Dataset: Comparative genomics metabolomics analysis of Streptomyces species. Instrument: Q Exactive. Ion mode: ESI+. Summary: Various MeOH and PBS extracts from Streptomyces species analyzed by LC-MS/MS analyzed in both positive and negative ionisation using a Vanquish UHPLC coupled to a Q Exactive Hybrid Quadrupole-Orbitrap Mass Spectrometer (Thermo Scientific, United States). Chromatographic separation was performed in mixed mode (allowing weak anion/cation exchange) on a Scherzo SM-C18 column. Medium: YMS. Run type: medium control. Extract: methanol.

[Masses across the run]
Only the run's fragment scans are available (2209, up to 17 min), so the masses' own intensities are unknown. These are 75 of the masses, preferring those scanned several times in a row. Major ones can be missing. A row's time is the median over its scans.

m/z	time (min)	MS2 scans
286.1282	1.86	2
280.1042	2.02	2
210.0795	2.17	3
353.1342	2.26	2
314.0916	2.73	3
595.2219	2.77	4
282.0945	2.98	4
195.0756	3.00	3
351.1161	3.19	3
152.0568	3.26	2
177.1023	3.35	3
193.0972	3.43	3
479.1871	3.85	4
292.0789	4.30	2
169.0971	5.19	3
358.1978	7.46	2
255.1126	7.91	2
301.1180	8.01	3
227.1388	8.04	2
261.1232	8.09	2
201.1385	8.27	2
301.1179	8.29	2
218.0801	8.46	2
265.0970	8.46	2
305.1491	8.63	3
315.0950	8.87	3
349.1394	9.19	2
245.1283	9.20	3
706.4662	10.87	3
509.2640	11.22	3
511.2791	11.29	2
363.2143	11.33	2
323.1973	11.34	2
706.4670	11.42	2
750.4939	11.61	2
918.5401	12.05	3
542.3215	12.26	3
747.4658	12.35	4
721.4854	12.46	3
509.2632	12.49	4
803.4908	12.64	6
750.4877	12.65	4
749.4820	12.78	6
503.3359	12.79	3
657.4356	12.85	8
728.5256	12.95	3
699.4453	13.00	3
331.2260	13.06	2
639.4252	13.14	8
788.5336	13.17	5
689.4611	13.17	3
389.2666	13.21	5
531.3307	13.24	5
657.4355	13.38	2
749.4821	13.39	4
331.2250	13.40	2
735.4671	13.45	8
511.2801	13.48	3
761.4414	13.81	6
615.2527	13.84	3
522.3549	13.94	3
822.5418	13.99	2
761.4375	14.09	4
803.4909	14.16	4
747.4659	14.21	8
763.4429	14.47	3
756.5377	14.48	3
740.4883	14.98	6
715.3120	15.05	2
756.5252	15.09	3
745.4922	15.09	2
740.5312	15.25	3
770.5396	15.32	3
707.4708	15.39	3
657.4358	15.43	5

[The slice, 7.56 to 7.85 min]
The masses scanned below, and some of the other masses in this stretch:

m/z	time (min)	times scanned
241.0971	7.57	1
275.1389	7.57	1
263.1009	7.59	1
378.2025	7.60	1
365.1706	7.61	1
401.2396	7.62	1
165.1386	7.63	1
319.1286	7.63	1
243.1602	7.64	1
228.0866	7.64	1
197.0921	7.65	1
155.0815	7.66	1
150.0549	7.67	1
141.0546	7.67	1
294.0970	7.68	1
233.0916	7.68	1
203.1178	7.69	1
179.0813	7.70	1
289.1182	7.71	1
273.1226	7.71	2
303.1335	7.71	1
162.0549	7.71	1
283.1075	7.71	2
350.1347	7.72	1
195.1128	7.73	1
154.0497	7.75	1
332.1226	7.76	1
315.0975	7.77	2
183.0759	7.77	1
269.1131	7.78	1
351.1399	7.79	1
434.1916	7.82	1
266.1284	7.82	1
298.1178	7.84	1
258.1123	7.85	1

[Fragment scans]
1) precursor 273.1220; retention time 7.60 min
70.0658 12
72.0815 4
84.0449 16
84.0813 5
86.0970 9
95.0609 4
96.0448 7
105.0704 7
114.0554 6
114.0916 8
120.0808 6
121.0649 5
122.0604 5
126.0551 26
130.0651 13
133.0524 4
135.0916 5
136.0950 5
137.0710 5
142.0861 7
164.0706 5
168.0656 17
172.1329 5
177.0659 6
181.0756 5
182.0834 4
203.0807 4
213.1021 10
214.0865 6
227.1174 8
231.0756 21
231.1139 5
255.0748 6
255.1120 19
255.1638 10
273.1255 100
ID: Precursor loses H2O to 255.1120, C3H6 to 231.0756, CH2O2 to 227.1174, C2H4O2 to 213.1021. Small ions: 168.0656 C8H10NO3+, 142.0861 C7H12NO2+, 137.0710 C7H9N2O+, 135.0916 C8H11N2+, 130.0651 C9H8N+, 126.0551 C6H8NO2+, 122.0604 C7H8NO+, 121.0649 C8H9O+, 120.0808 C8H10N+, 114.0916 C6H12NO+, 114.0554 C5H8NO2+, 105.0704 C8H9+, 96.0448 C5H6NO+, 95.0609 C5H7N2+, 86.0970 C5H12N+, 84.0813 C5H10N+, 84.0449 C4H6NO+.

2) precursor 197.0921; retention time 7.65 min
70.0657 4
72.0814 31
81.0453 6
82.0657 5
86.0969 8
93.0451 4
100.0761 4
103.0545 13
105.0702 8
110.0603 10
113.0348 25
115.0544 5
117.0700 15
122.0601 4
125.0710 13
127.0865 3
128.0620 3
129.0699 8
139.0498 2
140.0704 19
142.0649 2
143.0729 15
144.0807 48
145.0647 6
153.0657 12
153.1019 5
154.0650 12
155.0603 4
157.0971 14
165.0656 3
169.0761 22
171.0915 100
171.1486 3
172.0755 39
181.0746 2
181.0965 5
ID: Best ion formula, uncertain: C9H13N2O3+. This ion alone may not settle the call. Some main peaks are unassigned, so the spectrum may be mixed.

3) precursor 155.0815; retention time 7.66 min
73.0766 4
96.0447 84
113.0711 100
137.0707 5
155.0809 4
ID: Ion C7H11N2O2+, likely [M+H]+ of C7H10N2O2; structure open.
Fragment ions:
- 155.0809 C7H11N2O2+ precursor
- 137.0707 C7H9N2O+ (loss of H2O)
- 113.0711 C5H9N2O+ (loss of C2H2O)
- 96.0447 C5H6NO+ (loss of C2H5NO)
- 73.0766 C3H9N2+ (loss of C4H2O2)

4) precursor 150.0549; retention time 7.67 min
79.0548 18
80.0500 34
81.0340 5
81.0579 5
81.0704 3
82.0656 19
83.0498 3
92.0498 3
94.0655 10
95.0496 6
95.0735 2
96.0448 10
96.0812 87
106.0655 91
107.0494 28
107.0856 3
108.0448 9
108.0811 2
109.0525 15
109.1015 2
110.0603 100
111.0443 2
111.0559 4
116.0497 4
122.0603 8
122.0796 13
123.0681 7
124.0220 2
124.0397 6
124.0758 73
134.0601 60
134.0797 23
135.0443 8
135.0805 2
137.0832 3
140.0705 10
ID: Composition C8H8NO2+; not identified further.
Fragment ions:
- 124.0397 C6H6NO2+ (loss of C2H2)
- 122.0603 C7H8NO+ (loss of CO)
- 109.0525 C6H7NO+•
- 108.0448 C6H6NO+ (loss of C2H2O)
- 107.0494 C7H7O+ (loss of HNCO)
- 106.0655 C7H8N+ (loss of CO2)
- 96.0448 C5H6NO+ (loss of C3H2O)
- 95.0496 C6H7O+ (loss of C2HNO)
- 94.0655 C6H8N+ (loss of C2O2)
- 81.0340 C5H5O+ (loss of C3H3NO)
- 80.0500 C5H6N+ (loss of C3H2O2)
- 79.0548 C6H7+ (loss of C2HNO2)

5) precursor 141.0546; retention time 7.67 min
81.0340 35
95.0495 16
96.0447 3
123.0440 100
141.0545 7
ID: Ion C7H9O3+, likely [M+H]+ of C7H8O3; structure open.
Fragment ions:
- 141.0545 C7H9O3+ precursor
- 123.0440 C7H7O2+ (loss of H2O)
- 95.0495 C6H7O+ (loss of CH2O2)
- 81.0340 C5H5O+ (loss of C2H4O2)

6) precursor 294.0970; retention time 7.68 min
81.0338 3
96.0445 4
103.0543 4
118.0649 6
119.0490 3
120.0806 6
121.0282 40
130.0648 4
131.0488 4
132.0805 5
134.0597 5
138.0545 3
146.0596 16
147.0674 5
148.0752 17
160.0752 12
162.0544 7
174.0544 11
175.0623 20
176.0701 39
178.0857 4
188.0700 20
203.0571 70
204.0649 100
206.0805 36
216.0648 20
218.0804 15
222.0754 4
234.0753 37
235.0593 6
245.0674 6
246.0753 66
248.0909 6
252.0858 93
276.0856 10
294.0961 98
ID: Composition C14H16NO6+; not identified further.
Fragment ions:
- 294.0961 C14H16NO6+ precursor
- 206.0805 C11H12NO3+ (loss of C3H4O3)
- 204.0649 C11H10NO3+ (loss of C3H6O3)
- 203.0571 C11H9NO3+•
- 188.0700 C11H10NO2+ (loss of C3H6O4)
- 176.0701 C10H10NO2+ (loss of C4H6O4)
- 175.0623 C10H9NO2+•
- 174.0544 C10H8NO2+ (loss of C4H8O4)
- 162.0544 C9H8NO2+ (loss of C5H8O4)
- 160.0752 C10H10NO+ (loss of C4H6O5)
- 148.0752 C9H10NO+ (loss of C5H6O5)
- 146.0596 C9H8NO+ (loss of C5H8O5)
- 134.0597 C8H8NO+ (loss of C6H8O5)
- 132.0805 C9H10N+ (loss of C5H6O6)
- 131.0488 C9H7O+ (loss of C5H9NO5)
- 121.0282 C7H5O2+ (loss of C7H11NO4)
- 120.0806 C8H10N+ (loss of C6H6O6)
- 118.0649 C8H8N+ (loss of C6H8O6)

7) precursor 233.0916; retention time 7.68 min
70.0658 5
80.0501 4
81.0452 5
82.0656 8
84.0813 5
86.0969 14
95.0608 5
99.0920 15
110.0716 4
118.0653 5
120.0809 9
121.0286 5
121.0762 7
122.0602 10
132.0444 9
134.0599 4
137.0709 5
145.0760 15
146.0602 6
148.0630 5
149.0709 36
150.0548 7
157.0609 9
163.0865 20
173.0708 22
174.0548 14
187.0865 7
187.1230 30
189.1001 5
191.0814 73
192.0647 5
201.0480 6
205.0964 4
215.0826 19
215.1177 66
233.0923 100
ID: Best ion formula, uncertain: C12H13N2O3+. A better scan would help confirm this.
Fragment ions:
- 233.0923 C12H13N2O3+ precursor
- 215.0826 C12H11N2O2+ (loss of H2O)
- 191.0814 C10H11N2O2+ (loss of C2H2O)
- 187.0865 C11H11N2O+ (loss of CH2O2)
- 174.0548 C10H8NO2+ (loss of C2H5NO)
- 173.0708 C10H9N2O+ (loss of C2H4O2)
- 163.0865 C9H11N2O+ (loss of C3H2O2)
- 157.0609 C6H9N2O3+ (loss of C6H4)
- 150.0548 C8H8NO2+ (loss of C4H5NO)
- 149.0709 C8H9N2O+ (loss of C4H4O2)
- 146.0602 C9H8NO+ (loss of C3H5NO2)
- 145.0760 C9H9N2+ (loss of C3H4O3)
- 137.0709 C7H9N2O+ (loss of C5H4O2)
- 134.0599 C8H8NO+ (loss of C4H5NO2)
- 132.0444 C8H6NO+ (loss of C4H7NO2)
- 122.0602 C7H8NO+ (loss of C5H5NO2)
- 121.0762 C7H9N2+ (loss of C5H4O3)
- 121.0286 C7H5O2+ (loss of C5H8N2O)
- 120.0809 C8H10N+ (loss of C4H3NO3)
- 118.0653 C8H8N+ (loss of C4H5NO3)
- 95.0608 C5H7N2+ (loss of C7H6O3)
- 82.0656 C5H8N+ (loss of C7H5NO3)
- 81.0452 C4H5N2+ (loss of C8H8O3)
- 80.0501 C5H6N+ (loss of C7H7NO3)
- 70.0658 C4H8N+ (loss of C8H5NO3)

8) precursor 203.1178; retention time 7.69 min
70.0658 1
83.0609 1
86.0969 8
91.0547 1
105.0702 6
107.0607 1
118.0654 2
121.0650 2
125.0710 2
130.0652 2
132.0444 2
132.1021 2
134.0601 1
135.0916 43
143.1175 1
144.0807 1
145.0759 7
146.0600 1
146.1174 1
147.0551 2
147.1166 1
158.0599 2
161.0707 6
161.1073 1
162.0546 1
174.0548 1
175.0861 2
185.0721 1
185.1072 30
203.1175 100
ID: Composition C12H15N2O+; not identified further.
Fragment ions:
- 203.1175 C12H15N2O+ precursor
- 185.1072 C12H13N2+ (loss of H2O)
- 175.0861 C10H11N2O+ (loss of C2H4)
- 161.0707 C9H9N2O+ (loss of C3H6)
- 158.0599 C10H8NO+ (loss of C2H7N)
- 145.0759 C9H9N2+ (loss of C3H6O)
- 135.0916 C8H11N2+ (loss of C4H4O)
- 132.0444 C8H6NO+ (loss of C4H9N)
- 130.0652 C9H8N+ (loss of C3H7NO)
- 125.0710 C6H9N2O+ (loss of C6H6)
- 105.0702 C8H9+ (loss of C4H6N2O)

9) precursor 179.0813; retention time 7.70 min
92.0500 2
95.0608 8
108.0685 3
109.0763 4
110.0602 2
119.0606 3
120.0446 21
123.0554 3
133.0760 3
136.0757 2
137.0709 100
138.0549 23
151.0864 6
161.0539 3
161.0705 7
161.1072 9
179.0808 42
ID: Composition C9H11N2O2+; not identified further.
Fragment ions:
- 179.0808 C9H11N2O2+ precursor
- 161.0705 C9H9N2O+ (loss of H2O)
- 151.0864 C8H11N2O+ (loss of CO)
- 138.0549 C7H8NO2+ (loss of C2H3N)
- 137.0709 C7H9N2O+ (loss of C2H2O)
- 120.0446 C7H6NO+ (loss of C2H5NO)
- 95.0608 C5H7N2+ (loss of C4H4O2)

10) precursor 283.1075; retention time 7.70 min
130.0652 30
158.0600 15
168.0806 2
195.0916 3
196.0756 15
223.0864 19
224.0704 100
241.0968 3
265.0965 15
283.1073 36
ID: Composition C16H15N2O3+; not identified further.
Fragment ions:
- 283.1073 C16H15N2O3+ precursor
- 224.0704 C14H10NO2+ (loss of C2H5NO)
- 223.0864 C14H11N2O+ (loss of C2H4O2)
- 196.0756 C13H10NO+ (loss of C3H5NO2)
- 158.0600 C10H8NO+ (loss of C6H7NO2)
- 130.0652 C9H8N+ (loss of C7H7NO3)

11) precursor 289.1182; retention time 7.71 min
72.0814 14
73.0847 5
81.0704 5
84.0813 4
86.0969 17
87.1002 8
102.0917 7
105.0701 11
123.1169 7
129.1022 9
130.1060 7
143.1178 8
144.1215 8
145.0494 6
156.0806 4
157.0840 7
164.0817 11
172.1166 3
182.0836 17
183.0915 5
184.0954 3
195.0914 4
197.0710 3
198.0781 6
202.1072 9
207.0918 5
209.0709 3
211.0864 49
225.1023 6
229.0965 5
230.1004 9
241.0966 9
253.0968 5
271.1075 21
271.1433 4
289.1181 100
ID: Ion C15H17N2O4+, likely [M+H]+ of C15H16N2O4; structure open.
Fragment ions:
- 289.1181 C15H17N2O4+ precursor
- 271.1075 C15H15N2O3+ (loss of H2O)
- 253.0968 C15H13N2O2+ (loss of 2 H2O)
- 241.0966 C14H13N2O2+ (loss of CH4O2)
- 229.0965 C13H13N2O2+ (loss of C2H4O2)
- 225.1023 C14H13N2O+ (loss of CH2O2 + H2O)
- 211.0864 C13H11N2O+ (loss of C2H6O3)
- 209.0709 C13H9N2O+
- 207.0918 C14H11N2+
- 198.0781 C12H10N2O+•
- 197.0710 C12H9N2O+ (loss of C3H8O3)
- 195.0914 C13H11N2+ (loss of C2H6O4)
- 183.0915 C12H11N2+ (loss of C3H6O4)
- 182.0836 C12H10N2+•
- 156.0806 C11H10N+ (loss of C4H7NO4)
- 145.0494 C6H9O4+ (loss of C9H8N2)
- 105.0701 C8H9+ (loss of C7H8N2O4)
- 102.0917 C5H12NO+ (loss of C10H5NO3)
- 86.0969 C5H12N+
- 84.0813 C5H10N+
- 81.0704 C6H9+
- 72.0814 C4H10N+

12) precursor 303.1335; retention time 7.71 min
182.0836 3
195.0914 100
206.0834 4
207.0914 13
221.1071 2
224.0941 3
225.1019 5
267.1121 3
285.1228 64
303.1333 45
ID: Tentatively Aspergillspin B, OCC(O)C(O)CC(O)c1nccc2c1[nH]c1ccccc12 (C16H18N2O4, [M+H]+). Class: Harmala alkaloids.
Candidates for C16H18N2O4 [M+H]+, with the chance of each:
- Aspergillspin B, OCC(O)C(O)CC(O)c1nccc2c1[nH]c1ccccc12 (0.62)
- other (0.38)
Fragment ions:
- 303.1333 C16H19N2O4+ precursor
- 225.1019 C14H13N2O+ (loss of C2H6O3)
- 207.0914 C14H11N2+
- 195.0914 C13H11N2+ (loss of C3H8O4)

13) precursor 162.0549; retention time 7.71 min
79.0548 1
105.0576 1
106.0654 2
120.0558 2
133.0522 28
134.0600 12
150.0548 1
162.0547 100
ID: Composition C9H8NO2+; not identified further.
Fragment ions:
- 162.0547 C9H8NO2+ precursor
- 134.0600 C8H8NO+ (loss of CO)
- 133.0522 C8H7NO+•
- 106.0654 C7H8N+ (loss of C2O2)

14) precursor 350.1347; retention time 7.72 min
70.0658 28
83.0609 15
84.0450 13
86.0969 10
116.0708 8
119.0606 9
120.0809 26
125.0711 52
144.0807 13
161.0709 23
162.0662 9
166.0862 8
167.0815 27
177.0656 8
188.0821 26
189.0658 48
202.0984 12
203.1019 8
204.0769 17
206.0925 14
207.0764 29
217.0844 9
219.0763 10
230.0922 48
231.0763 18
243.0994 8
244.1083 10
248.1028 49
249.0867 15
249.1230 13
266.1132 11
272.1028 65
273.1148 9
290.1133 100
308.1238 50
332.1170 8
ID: Precursor loses C2H2O to 308.1238, C2H4O2 to 290.1133, C6H10O4 to 204.0769, C6H10O5 to 188.0821. Ranked ion formulas (unconfirmed): C16H20N3O6+, score 0.75. Top candidate: [M+H]+ of C16H19N3O6. Assuming C16H20N3O6+: fragments: 308.1238 C14H18N3O5+, 290.1133 C14H16N3O4+, 272.1028 C14H14N3O3+, 266.1132 C12H16N3O4+, 249.1230 C13H17N2O3+, 249.0867 C12H13N2O4+, 248.1028 C12H14N3O3+, 244.1083 C13H14N3O2+, 231.0763 C12H11N2O3+, 230.0922 C12H12N3O2+, 219.0763 C11H11N2O3+, 207.0764 C10H11N2O3+, 206.0925 C10H12N3O2+, 204.0769 C10H10N3O2+, 202.0984 C11H12N3O+, 189.0658 C10H9N2O2+, 188.0821 C10H10N3O+, 177.0656 C9H9N2O2+, 167.0815 C8H11N2O2+, 166.0862 C9H12NO2+, 162.0662 C8H8N3O+, 161.0709 C9H9N2O+, 144.0807 C10H10N+, 125.0711 C6H9N2O+, 120.0809 C8H10N+, 119.0606 C7H7N2+, 116.0708 C5H10NO2+, 86.0969 C5H12N+, 84.0450 C4H6NO+, 83.0609 C4H7N2+, 70.0658 C4H8N+.

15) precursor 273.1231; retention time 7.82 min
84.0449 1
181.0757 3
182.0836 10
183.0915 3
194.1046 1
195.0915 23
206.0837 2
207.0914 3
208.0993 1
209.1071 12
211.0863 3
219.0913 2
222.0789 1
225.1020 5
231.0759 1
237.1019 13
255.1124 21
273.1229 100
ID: Ion C15H17N2O3+, likely [M+H]+ of C15H16N2O3; structure open. Class: Harmala alkaloids.
Candidates for C15H16N2O3 [M+H]+, with the chance of each:
- OCC(O)C(O)Cc1nccc2c1[nH]c1ccccc12 (in silico) (0.19)
- 4-(9H-Pyrido[3,4-b]indol-1-yl)-1,2,4-butanetriol, OCC(O)CC(O)c1nccc2c1[nH]c1ccccc12 (0.04)
- other (0.77)
Fragment ions:
- 273.1229 C15H17N2O3+ precursor
- 255.1124 C15H15N2O2+ (loss of H2O)
- 237.1019 C15H13N2O+ (loss of 2 H2O)
- 231.0759 C12H11N2O3+ (loss of C3H6)
- 225.1020 C14H13N2O+ (loss of CH4O2)
- 219.0913 C15H11N2+ (loss of 3 H2O)
- 211.0863 C13H11N2O+ (loss of C2H6O2)
- 209.1071 C14H13N2+ (loss of CH2O2 + H2O)
- 207.0914 C14H11N2+
- 195.0915 C13H11N2+ (loss of C2H6O3)
- 183.0915 C12H11N2+ (loss of C3H6O3)
- 182.0836 C12H10N2+•
- 181.0757 C12H9N2+ (loss of C3H8O3)

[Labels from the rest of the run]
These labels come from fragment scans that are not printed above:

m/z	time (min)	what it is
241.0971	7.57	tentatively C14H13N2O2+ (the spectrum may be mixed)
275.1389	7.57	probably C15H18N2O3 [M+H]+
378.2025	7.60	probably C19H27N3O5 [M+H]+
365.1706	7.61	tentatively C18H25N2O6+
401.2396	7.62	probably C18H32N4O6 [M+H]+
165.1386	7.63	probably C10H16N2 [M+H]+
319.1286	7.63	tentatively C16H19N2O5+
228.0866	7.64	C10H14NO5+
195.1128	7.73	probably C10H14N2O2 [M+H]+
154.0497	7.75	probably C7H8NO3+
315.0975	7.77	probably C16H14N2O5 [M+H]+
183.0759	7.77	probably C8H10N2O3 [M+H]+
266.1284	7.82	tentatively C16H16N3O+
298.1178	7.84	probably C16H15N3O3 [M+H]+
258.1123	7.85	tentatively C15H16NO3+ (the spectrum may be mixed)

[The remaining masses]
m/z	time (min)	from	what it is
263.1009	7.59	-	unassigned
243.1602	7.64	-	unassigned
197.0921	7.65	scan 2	tentatively C9H13N2O3+ (the spectrum may be mixed)
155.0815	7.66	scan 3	probably C7H10N2O2 [M+H]+
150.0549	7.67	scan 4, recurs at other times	C8H8NO2+ (perhaps background, or a peak's tail)
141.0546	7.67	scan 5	probably C7H8O3 [M+H]+
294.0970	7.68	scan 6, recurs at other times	C14H16NO6+ (perhaps background, or a peak's tail)
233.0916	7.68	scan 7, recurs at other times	tentatively C12H13N2O3+ (perhaps background, or a peak's tail)
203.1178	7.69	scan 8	C12H15N2O+
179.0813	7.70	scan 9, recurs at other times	C9H11N2O2+ (perhaps background, or a peak's tail)
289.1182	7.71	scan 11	probably C15H16N2O4 [M+H]+
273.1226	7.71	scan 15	probably C15H16N2O3 [M+H]+
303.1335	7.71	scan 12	tentatively Aspergillspin B, C16H18N2O4 [M+H]+
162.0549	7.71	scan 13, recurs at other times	C9H8NO2+ (perhaps background, or a peak's tail)
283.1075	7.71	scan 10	C16H15N2O3+
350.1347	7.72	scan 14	unassigned
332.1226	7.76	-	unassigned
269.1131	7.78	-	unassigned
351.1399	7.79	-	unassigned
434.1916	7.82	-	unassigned